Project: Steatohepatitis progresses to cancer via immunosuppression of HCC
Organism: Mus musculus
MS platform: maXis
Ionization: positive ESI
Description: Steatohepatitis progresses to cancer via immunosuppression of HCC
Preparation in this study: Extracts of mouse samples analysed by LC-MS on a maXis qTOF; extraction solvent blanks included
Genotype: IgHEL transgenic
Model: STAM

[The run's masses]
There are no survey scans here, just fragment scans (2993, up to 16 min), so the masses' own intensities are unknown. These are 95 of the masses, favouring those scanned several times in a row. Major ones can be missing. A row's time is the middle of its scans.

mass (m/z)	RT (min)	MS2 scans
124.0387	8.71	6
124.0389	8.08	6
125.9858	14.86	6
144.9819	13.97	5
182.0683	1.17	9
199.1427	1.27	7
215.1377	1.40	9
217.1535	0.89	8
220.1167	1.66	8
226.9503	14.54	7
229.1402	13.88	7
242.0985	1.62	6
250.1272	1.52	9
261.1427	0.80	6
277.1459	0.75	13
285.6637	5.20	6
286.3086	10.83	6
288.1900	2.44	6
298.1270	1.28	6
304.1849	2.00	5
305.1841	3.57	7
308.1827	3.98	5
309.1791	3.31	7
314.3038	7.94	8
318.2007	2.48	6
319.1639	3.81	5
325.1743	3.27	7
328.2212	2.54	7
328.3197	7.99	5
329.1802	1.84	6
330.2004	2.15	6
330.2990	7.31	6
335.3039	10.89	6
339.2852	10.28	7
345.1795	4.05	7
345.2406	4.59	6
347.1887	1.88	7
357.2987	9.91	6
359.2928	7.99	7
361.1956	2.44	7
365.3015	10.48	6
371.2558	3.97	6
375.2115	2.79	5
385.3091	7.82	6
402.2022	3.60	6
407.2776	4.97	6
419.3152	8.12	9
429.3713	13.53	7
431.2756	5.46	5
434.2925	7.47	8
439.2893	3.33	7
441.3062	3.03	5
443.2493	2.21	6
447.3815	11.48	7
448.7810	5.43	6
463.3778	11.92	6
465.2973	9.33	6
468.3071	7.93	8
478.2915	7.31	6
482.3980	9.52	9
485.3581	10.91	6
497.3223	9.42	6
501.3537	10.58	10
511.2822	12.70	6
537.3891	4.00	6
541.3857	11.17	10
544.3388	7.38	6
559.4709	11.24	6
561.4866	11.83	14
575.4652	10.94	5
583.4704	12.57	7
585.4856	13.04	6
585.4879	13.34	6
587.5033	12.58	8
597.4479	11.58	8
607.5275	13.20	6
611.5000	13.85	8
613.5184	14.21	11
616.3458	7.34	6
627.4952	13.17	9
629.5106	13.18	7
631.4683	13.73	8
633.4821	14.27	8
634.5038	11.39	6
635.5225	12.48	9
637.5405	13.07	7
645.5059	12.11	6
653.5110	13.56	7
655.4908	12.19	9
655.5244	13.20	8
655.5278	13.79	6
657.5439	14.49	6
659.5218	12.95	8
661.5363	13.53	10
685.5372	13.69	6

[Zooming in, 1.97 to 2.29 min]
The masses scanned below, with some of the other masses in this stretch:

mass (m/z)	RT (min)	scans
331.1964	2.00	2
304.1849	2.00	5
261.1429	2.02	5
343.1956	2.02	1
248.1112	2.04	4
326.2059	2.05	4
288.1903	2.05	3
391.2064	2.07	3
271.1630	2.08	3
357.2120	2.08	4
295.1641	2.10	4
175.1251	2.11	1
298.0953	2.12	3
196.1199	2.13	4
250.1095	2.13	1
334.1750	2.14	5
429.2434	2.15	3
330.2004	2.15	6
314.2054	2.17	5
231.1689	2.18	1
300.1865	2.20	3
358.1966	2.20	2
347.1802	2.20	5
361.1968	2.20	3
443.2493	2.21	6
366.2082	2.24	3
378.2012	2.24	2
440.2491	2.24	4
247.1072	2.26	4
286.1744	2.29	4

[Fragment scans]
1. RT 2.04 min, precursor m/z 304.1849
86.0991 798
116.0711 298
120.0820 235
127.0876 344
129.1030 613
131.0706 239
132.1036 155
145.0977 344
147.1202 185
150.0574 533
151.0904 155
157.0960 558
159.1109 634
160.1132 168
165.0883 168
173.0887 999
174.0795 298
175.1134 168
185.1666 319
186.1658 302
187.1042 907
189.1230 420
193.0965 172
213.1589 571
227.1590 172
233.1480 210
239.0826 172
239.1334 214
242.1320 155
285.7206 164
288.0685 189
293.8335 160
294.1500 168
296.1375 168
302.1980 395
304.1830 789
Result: Ion formula probably C13H26N3O5+. Another ion of the same compound would help confirm this.

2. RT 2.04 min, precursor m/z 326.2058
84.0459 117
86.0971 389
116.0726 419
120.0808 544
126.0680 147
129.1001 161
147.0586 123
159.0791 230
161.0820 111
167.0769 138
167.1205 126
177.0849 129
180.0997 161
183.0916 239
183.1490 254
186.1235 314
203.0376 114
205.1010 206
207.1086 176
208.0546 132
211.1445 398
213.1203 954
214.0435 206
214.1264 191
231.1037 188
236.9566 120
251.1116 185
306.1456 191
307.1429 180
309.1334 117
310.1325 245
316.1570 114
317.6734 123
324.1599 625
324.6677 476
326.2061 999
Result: The ion is C16H28N3O4+. A better scan would help confirm this. Much of the strong signal is not assigned to this ion.

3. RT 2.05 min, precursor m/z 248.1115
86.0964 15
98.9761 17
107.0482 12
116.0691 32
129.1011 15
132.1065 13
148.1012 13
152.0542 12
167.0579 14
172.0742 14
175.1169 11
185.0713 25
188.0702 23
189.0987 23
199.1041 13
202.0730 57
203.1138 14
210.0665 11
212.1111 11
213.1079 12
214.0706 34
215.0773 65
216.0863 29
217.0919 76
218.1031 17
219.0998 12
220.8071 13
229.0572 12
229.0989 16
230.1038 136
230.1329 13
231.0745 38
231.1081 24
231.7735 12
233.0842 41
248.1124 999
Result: Ion formula probably C10H18NO6+. Another ion of the same compound would help confirm this.

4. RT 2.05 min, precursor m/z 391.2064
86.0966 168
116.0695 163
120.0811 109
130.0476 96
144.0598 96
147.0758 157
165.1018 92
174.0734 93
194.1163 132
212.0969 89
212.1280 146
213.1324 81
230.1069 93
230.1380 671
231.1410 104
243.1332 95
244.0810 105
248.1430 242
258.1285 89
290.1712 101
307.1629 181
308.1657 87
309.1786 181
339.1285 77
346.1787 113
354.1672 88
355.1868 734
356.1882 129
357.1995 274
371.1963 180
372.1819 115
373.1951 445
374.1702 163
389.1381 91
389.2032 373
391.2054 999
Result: C17H31N2O8+; most likely C17H30N2O8 as [M+H]+. No structure assigned. Likely class: Carboxylic acids and derivatives. A better scan would help confirm this.
Peaks: m/z 86.0966 C5H12N+ | m/z 116.0695 C5H10NO2+ | m/z 120.0811 C8H10N+ | m/z 147.0758 C5H11N2O3+ | m/z 165.1018 C9H13N2O+ | m/z 194.1163 C11H16NO2+ | m/z 212.1280 C11H18NO3+ | m/z 230.1380 C11H20NO4+ | m/z 243.1332 C11H19N2O4+ | m/z 244.0810 C10H14NO6+ | m/z 307.1629 C16H23N2O4+ | m/z 309.1786 C16H25N2O4+ | m/z 355.1868 C17H27N2O6+ (loss of 2 H2O) | m/z 373.1951 C17H29N2O7+ (loss of H2O) | m/z 391.2054 C17H31N2O8+ (precursor)

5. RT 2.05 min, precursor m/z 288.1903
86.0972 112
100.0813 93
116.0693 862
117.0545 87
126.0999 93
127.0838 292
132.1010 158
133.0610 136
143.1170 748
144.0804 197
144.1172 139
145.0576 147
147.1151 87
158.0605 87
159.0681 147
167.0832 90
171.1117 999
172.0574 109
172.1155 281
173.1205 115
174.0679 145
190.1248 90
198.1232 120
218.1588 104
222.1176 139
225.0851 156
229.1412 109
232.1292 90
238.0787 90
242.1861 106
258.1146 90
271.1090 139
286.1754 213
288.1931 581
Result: Ion formula probably C13H26N3O4+.
Ranked candidates for C13H25N3O4 [M+H]+: Gly-Ile-Val, CCC(C)C(NC(=O)CN)C(=O)NC(C(=O)O)C(C)C 0.11 | Gly-Leu-Val, CC(C)CC(NC(=O)CN)C(=O)NC(C(=O)O)C(C)C 0.03 | Ile-Gly-Val, CCC(C)C(N)C(=O)NCC(=O)NC(C(=O)O)C(C)C 0.03 | not listed 0.83
Peaks: m/z 86.0972 C5H12N+ | m/z 116.0693 C5H10NO2+ | m/z 117.0545 C5H9O3+ | m/z 132.1010 C6H14NO2+ | m/z 133.0610 C4H9N2O3+ | m/z 143.1170 C7H15N2O+ | m/z 144.0804 C10H10N+ | m/z 147.1151 C11H15+ | m/z 158.0605 C10H8NO+ | m/z 171.1117 C8H15N2O2+ | m/z 198.1232 C9H16N3O2+ (loss of C4H10O2) | m/z 232.1292 C9H18N3O4+ (loss of C4H8) | m/z 242.1861 C12H24N3O2+ (loss of CH2O2) | m/z 288.1931 C13H26N3O4+ (precursor)

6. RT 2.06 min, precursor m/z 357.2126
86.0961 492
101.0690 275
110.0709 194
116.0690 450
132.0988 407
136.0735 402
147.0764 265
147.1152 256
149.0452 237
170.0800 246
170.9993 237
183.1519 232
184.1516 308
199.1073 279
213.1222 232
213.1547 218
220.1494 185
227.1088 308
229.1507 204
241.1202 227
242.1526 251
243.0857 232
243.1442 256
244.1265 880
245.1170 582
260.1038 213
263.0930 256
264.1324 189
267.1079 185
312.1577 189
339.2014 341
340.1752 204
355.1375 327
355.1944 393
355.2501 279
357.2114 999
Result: Ion formula probably C16H29N4O5+. A better scan would help confirm this.
Ranked candidates for C16H28N4O5 [M+H]+: Leu-Pro-Gln, CC(C)CC(N)C(=O)N1CCCC1C(=O)NC(CCC(N)=O)C(=O)O 0.12 | Ile-Pro-Gln, CCC(C)C(N)C(=O)N1CCCC1C(=O)NC(CCC(N)=O)C(=O)O 0.07 | Ile-Gln-Pro, CCC(C)C(N)C(=O)NC(CCC(N)=O)C(=O)N1CCCC1C(=O)O 0.05 | Leu-Gln-Pro, CC(C)CC(N)C(=O)NC(CCC(N)=O)C(=O)N1CCCC1C(=O)O 0.04 | not listed 0.72
Peaks: m/z 86.0961 C5H12N+ | m/z 110.0709 C5H8N3+ | m/z 147.0764 C5H11N2O3+ | m/z 147.1152 C11H15+ | m/z 170.0800 C8H12NO3+ | m/z 199.1073 C9H15N2O3+ | m/z 213.1222 C10H17N2O3+ | m/z 243.1442 C10H19N4O3+ | m/z 244.1265 C10H18N3O4+ | m/z 264.1324 C13H18N3O3+ | m/z 339.2014 C16H27N4O4+ (loss of H2O) | m/z 357.2114 C16H29N4O5+ (precursor)

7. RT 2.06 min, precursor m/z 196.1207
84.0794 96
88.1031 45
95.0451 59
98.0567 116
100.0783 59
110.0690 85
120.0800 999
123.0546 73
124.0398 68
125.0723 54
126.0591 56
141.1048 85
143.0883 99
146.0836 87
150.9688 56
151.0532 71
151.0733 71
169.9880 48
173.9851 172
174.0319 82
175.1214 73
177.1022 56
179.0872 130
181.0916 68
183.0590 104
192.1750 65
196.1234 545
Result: Fragments with one fitting formula: 124.0398 C6H6NO2+, 120.0800 C8H10N+. Often a marker: 120.0800 (phenylalanine immonium); isomers are possible. Formula: undetermined. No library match.

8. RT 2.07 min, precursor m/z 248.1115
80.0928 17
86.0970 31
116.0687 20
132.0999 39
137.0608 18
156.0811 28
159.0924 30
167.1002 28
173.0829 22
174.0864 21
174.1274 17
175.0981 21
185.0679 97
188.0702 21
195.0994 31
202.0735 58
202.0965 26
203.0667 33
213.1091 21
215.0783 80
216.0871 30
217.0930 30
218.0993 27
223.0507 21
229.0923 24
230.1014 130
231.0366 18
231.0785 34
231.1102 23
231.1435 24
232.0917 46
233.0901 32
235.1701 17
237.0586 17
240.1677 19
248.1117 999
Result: Precursor loses H2O to 230.1014, CH2O to 218.0993, C5H8O4 to 116.0687. Fragments with one fitting formula: 174.1274 C12H16N+, 156.0811 C11H10N+, 86.0970 C5H12N+. Often a marker: 86.0970 (leucine or isoleucine immonium); isomers are possible. Formula: undetermined. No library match.

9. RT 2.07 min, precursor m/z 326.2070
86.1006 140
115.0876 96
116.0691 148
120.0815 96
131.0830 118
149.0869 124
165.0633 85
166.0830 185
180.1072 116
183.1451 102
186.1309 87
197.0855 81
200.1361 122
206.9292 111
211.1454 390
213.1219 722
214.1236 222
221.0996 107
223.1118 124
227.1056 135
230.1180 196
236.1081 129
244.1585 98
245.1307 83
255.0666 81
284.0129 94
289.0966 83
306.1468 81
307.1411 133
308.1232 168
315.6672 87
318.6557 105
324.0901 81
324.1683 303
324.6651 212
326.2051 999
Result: Ion formula probably C16H28N3O4+.

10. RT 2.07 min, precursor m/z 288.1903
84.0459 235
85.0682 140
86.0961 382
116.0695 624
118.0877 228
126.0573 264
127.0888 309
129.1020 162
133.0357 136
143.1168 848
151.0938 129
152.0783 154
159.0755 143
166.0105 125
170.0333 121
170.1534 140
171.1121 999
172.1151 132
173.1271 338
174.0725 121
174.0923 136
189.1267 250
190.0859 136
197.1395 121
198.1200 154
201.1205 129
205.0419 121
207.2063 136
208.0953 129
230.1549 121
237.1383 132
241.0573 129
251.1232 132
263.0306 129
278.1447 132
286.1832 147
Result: Ion formula probably C13H26N3O4+. A better scan would help confirm this.
Ranked candidates for C13H25N3O4 [M+H]+: Gly-Ile-Val, CCC(C)C(NC(=O)CN)C(=O)NC(C(=O)O)C(C)C 0.16 | Gly-Leu-Val, CC(C)CC(NC(=O)CN)C(=O)NC(C(=O)O)C(C)C 0.07 | Leu-Gly-Val, CC(C)CC(N)C(=O)NCC(=O)NC(C(=O)O)C(C)C 0.05 | Ile-Gly-Val, CCC(C)C(N)C(=O)NCC(=O)NC(C(=O)O)C(C)C 0.04 | not listed 0.68
Peaks: m/z 86.0961 C5H12N+ | m/z 116.0695 C5H10NO2+ | m/z 129.1020 C6H13N2O+ | m/z 143.1168 C7H15N2O+ | m/z 159.0755 C6H11N2O3+ | m/z 170.1534 C10H20NO+ | m/z 171.1121 C8H15N2O2+ | m/z 173.1271 C8H17N2O2+

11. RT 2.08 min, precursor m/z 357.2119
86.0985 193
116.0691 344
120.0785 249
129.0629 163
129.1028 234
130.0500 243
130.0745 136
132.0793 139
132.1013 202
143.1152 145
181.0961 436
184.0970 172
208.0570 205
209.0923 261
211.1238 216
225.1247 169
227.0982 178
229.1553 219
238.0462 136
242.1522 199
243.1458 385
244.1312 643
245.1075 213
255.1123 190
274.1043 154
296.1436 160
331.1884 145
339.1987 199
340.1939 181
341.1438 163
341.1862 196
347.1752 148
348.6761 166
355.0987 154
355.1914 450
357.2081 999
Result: Fragments with one fitting formula: 129.1028 C6H13N2O+, 116.0691 C5H10NO2+. Formula: undetermined. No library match.

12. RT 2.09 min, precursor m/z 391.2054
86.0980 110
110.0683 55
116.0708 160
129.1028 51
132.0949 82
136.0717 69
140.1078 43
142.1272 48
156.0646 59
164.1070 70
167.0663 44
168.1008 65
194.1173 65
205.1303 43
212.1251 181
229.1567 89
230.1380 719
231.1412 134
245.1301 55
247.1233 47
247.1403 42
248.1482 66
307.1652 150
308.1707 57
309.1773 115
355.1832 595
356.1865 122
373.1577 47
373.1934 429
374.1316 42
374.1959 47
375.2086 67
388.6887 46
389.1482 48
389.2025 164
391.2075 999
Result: C17H31N2O8+; most likely C17H30N2O8 as [M+H]+. No structure assigned. Likely class: Carboxylic acids and derivatives.
Peaks: m/z 116.0708 C5H10NO2+ | m/z 129.1028 C6H13N2O+ | m/z 156.0646 C7H10NO3+ | m/z 164.1070 C10H14NO+ | m/z 167.0663 C4H11N2O5+ | m/z 168.1008 C9H14NO2+ | m/z 194.1173 C11H16NO2+ | m/z 229.1567 C16H21O+ | m/z 230.1380 C11H20NO4+ | m/z 248.1482 C11H22NO5+ | m/z 307.1652 C16H23N2O4+ | m/z 355.1832 C17H27N2O6+ (loss of 2 H2O) | m/z 373.1934 C17H29N2O7+ (loss of H2O)

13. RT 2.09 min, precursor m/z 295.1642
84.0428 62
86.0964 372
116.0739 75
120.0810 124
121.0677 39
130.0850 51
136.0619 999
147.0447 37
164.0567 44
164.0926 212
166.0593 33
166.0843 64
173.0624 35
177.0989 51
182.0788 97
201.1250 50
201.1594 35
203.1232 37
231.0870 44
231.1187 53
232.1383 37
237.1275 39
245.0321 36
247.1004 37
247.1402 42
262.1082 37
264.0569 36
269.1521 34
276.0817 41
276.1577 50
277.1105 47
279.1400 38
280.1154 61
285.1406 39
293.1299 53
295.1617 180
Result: [M+H]+ of C15H22N2O4; probably H-Leu-Tyr-OH, CC(C)CC(N)C(=O)NC(Cc1ccc(O)cc1)C(=O)O or a near isomer. Likely class: Carboxylic acids and derivatives. A better scan would help confirm this.
Ranked candidates for C15H22N2O4 [M+H]+: H-Leu-Tyr-OH, CC(C)CC(N)C(=O)NC(Cc1ccc(O)cc1)C(=O)O 0.27 | Ile-Tyr, CCC(C)C(N)C(=O)NC(Cc1ccc(O)cc1)C(=O)O 0.09 | not listed 0.64
Peaks: m/z 84.0428 C4H6NO+ | m/z 86.0964 C5H12N+ | m/z 120.0810 C8H10N+ | m/z 130.0850 C6H12NO2+ | m/z 166.0843 C9H12NO2+ | m/z 201.1250 C14H17O+ (loss of CH6N2O3) | m/z 295.1617 C15H23N2O4+ (precursor)

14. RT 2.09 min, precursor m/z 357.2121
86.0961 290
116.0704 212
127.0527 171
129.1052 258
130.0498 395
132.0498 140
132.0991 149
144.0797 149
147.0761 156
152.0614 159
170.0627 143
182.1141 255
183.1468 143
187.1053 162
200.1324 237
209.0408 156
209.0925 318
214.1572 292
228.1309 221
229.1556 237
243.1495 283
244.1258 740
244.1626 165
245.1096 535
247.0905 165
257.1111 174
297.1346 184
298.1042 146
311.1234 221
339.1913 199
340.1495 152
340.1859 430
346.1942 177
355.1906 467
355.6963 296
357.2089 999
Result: Ion formula probably C16H29N4O5+.

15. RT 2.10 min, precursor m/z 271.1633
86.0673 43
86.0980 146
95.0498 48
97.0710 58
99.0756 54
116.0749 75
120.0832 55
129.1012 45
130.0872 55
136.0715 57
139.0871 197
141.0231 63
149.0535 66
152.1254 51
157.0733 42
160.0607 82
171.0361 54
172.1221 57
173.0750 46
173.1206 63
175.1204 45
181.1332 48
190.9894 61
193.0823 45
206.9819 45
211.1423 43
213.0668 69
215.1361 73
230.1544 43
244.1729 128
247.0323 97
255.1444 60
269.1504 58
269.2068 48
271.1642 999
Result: Precursor loses C2H4O2 to 211.1423. Formula: undetermined. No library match.

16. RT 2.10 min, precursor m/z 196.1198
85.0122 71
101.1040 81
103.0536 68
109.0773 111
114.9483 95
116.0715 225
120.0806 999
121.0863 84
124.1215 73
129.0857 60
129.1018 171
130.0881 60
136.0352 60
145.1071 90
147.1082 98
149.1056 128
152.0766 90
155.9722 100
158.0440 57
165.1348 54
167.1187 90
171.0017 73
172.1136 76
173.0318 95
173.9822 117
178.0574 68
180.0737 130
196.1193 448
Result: Fragments with one fitting formula: 120.0806 C8H10N+. Often a marker: 120.0806 (phenylalanine immonium); isomers are possible. Formula: undetermined. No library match.

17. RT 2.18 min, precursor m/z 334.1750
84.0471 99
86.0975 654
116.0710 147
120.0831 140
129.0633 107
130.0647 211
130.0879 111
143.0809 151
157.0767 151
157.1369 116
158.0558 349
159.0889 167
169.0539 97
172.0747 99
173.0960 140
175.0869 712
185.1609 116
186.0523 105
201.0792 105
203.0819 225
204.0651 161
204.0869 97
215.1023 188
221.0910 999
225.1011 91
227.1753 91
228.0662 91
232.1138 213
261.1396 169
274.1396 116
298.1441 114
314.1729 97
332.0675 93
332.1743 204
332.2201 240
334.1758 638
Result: Ion formula probably C17H24N3O4+. Likely class: Carboxylic acids and derivatives.
Peaks: m/z 116.0710 C5H10NO2+ | m/z 130.0647 C9H8N+ | m/z 143.0809 C6H11N2O2+ | m/z 158.0558 C5H8N3O3+ | m/z 172.0747 C11H10NO+ | m/z 173.0960 C12H13O+ | m/z 175.0869 C10H11N2O+ | m/z 203.0819 C11H11N2O2+ | m/z 204.0651 C11H10NO3+ | m/z 215.1023 C9H15N2O4+ | m/z 221.0910 C11H13N2O3+ | m/z 225.1011 C14H13N2O+ | m/z 334.1758 C17H24N3O4+ (precursor)

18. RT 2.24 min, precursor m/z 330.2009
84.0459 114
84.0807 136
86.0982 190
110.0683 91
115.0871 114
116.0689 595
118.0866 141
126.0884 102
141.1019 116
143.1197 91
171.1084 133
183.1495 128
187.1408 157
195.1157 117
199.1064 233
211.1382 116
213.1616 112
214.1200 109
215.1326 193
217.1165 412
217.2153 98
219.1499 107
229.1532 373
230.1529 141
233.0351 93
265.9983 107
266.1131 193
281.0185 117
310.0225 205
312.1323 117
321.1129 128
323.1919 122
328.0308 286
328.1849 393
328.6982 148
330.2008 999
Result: Ion formula probably C15H28N3O5+.

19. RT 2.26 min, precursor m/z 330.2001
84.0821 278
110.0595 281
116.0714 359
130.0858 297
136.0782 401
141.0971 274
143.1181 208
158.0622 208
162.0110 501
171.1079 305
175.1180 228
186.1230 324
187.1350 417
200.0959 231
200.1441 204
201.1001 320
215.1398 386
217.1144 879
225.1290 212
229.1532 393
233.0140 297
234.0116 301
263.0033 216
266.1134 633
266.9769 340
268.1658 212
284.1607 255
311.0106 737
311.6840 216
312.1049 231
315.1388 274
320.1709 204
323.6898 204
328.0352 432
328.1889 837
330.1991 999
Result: Ion formula probably C15H28N3O5+. A better scan would help confirm this.

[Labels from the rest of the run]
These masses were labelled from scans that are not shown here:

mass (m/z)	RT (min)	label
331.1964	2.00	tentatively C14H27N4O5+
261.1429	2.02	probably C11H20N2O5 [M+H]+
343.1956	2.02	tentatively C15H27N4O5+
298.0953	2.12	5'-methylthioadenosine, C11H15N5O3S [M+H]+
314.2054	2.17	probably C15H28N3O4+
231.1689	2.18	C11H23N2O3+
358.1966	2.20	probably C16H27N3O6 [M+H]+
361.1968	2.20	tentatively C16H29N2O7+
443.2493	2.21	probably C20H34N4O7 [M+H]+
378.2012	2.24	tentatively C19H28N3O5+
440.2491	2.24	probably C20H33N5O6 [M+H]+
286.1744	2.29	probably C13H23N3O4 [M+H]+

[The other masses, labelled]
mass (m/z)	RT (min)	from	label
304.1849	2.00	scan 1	tentatively C13H26N3O5+
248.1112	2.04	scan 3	tentatively C10H18NO6+
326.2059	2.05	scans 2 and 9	probably C16H28N3O4+ (the spectrum may be mixed)
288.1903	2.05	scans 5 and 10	tentatively C13H26N3O4+
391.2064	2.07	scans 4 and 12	probably C17H30N2O8 [M+H]+
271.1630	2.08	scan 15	unknown
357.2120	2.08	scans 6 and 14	tentatively C16H29N4O5+
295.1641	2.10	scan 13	likely H-Leu-Tyr-OH or an isomer, C15H22N2O4 [M+H]+
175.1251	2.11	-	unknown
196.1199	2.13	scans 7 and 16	unknown
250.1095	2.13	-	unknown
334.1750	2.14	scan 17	tentatively C17H24N3O4+
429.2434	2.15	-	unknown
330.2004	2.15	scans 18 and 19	tentatively C15H28N3O5+
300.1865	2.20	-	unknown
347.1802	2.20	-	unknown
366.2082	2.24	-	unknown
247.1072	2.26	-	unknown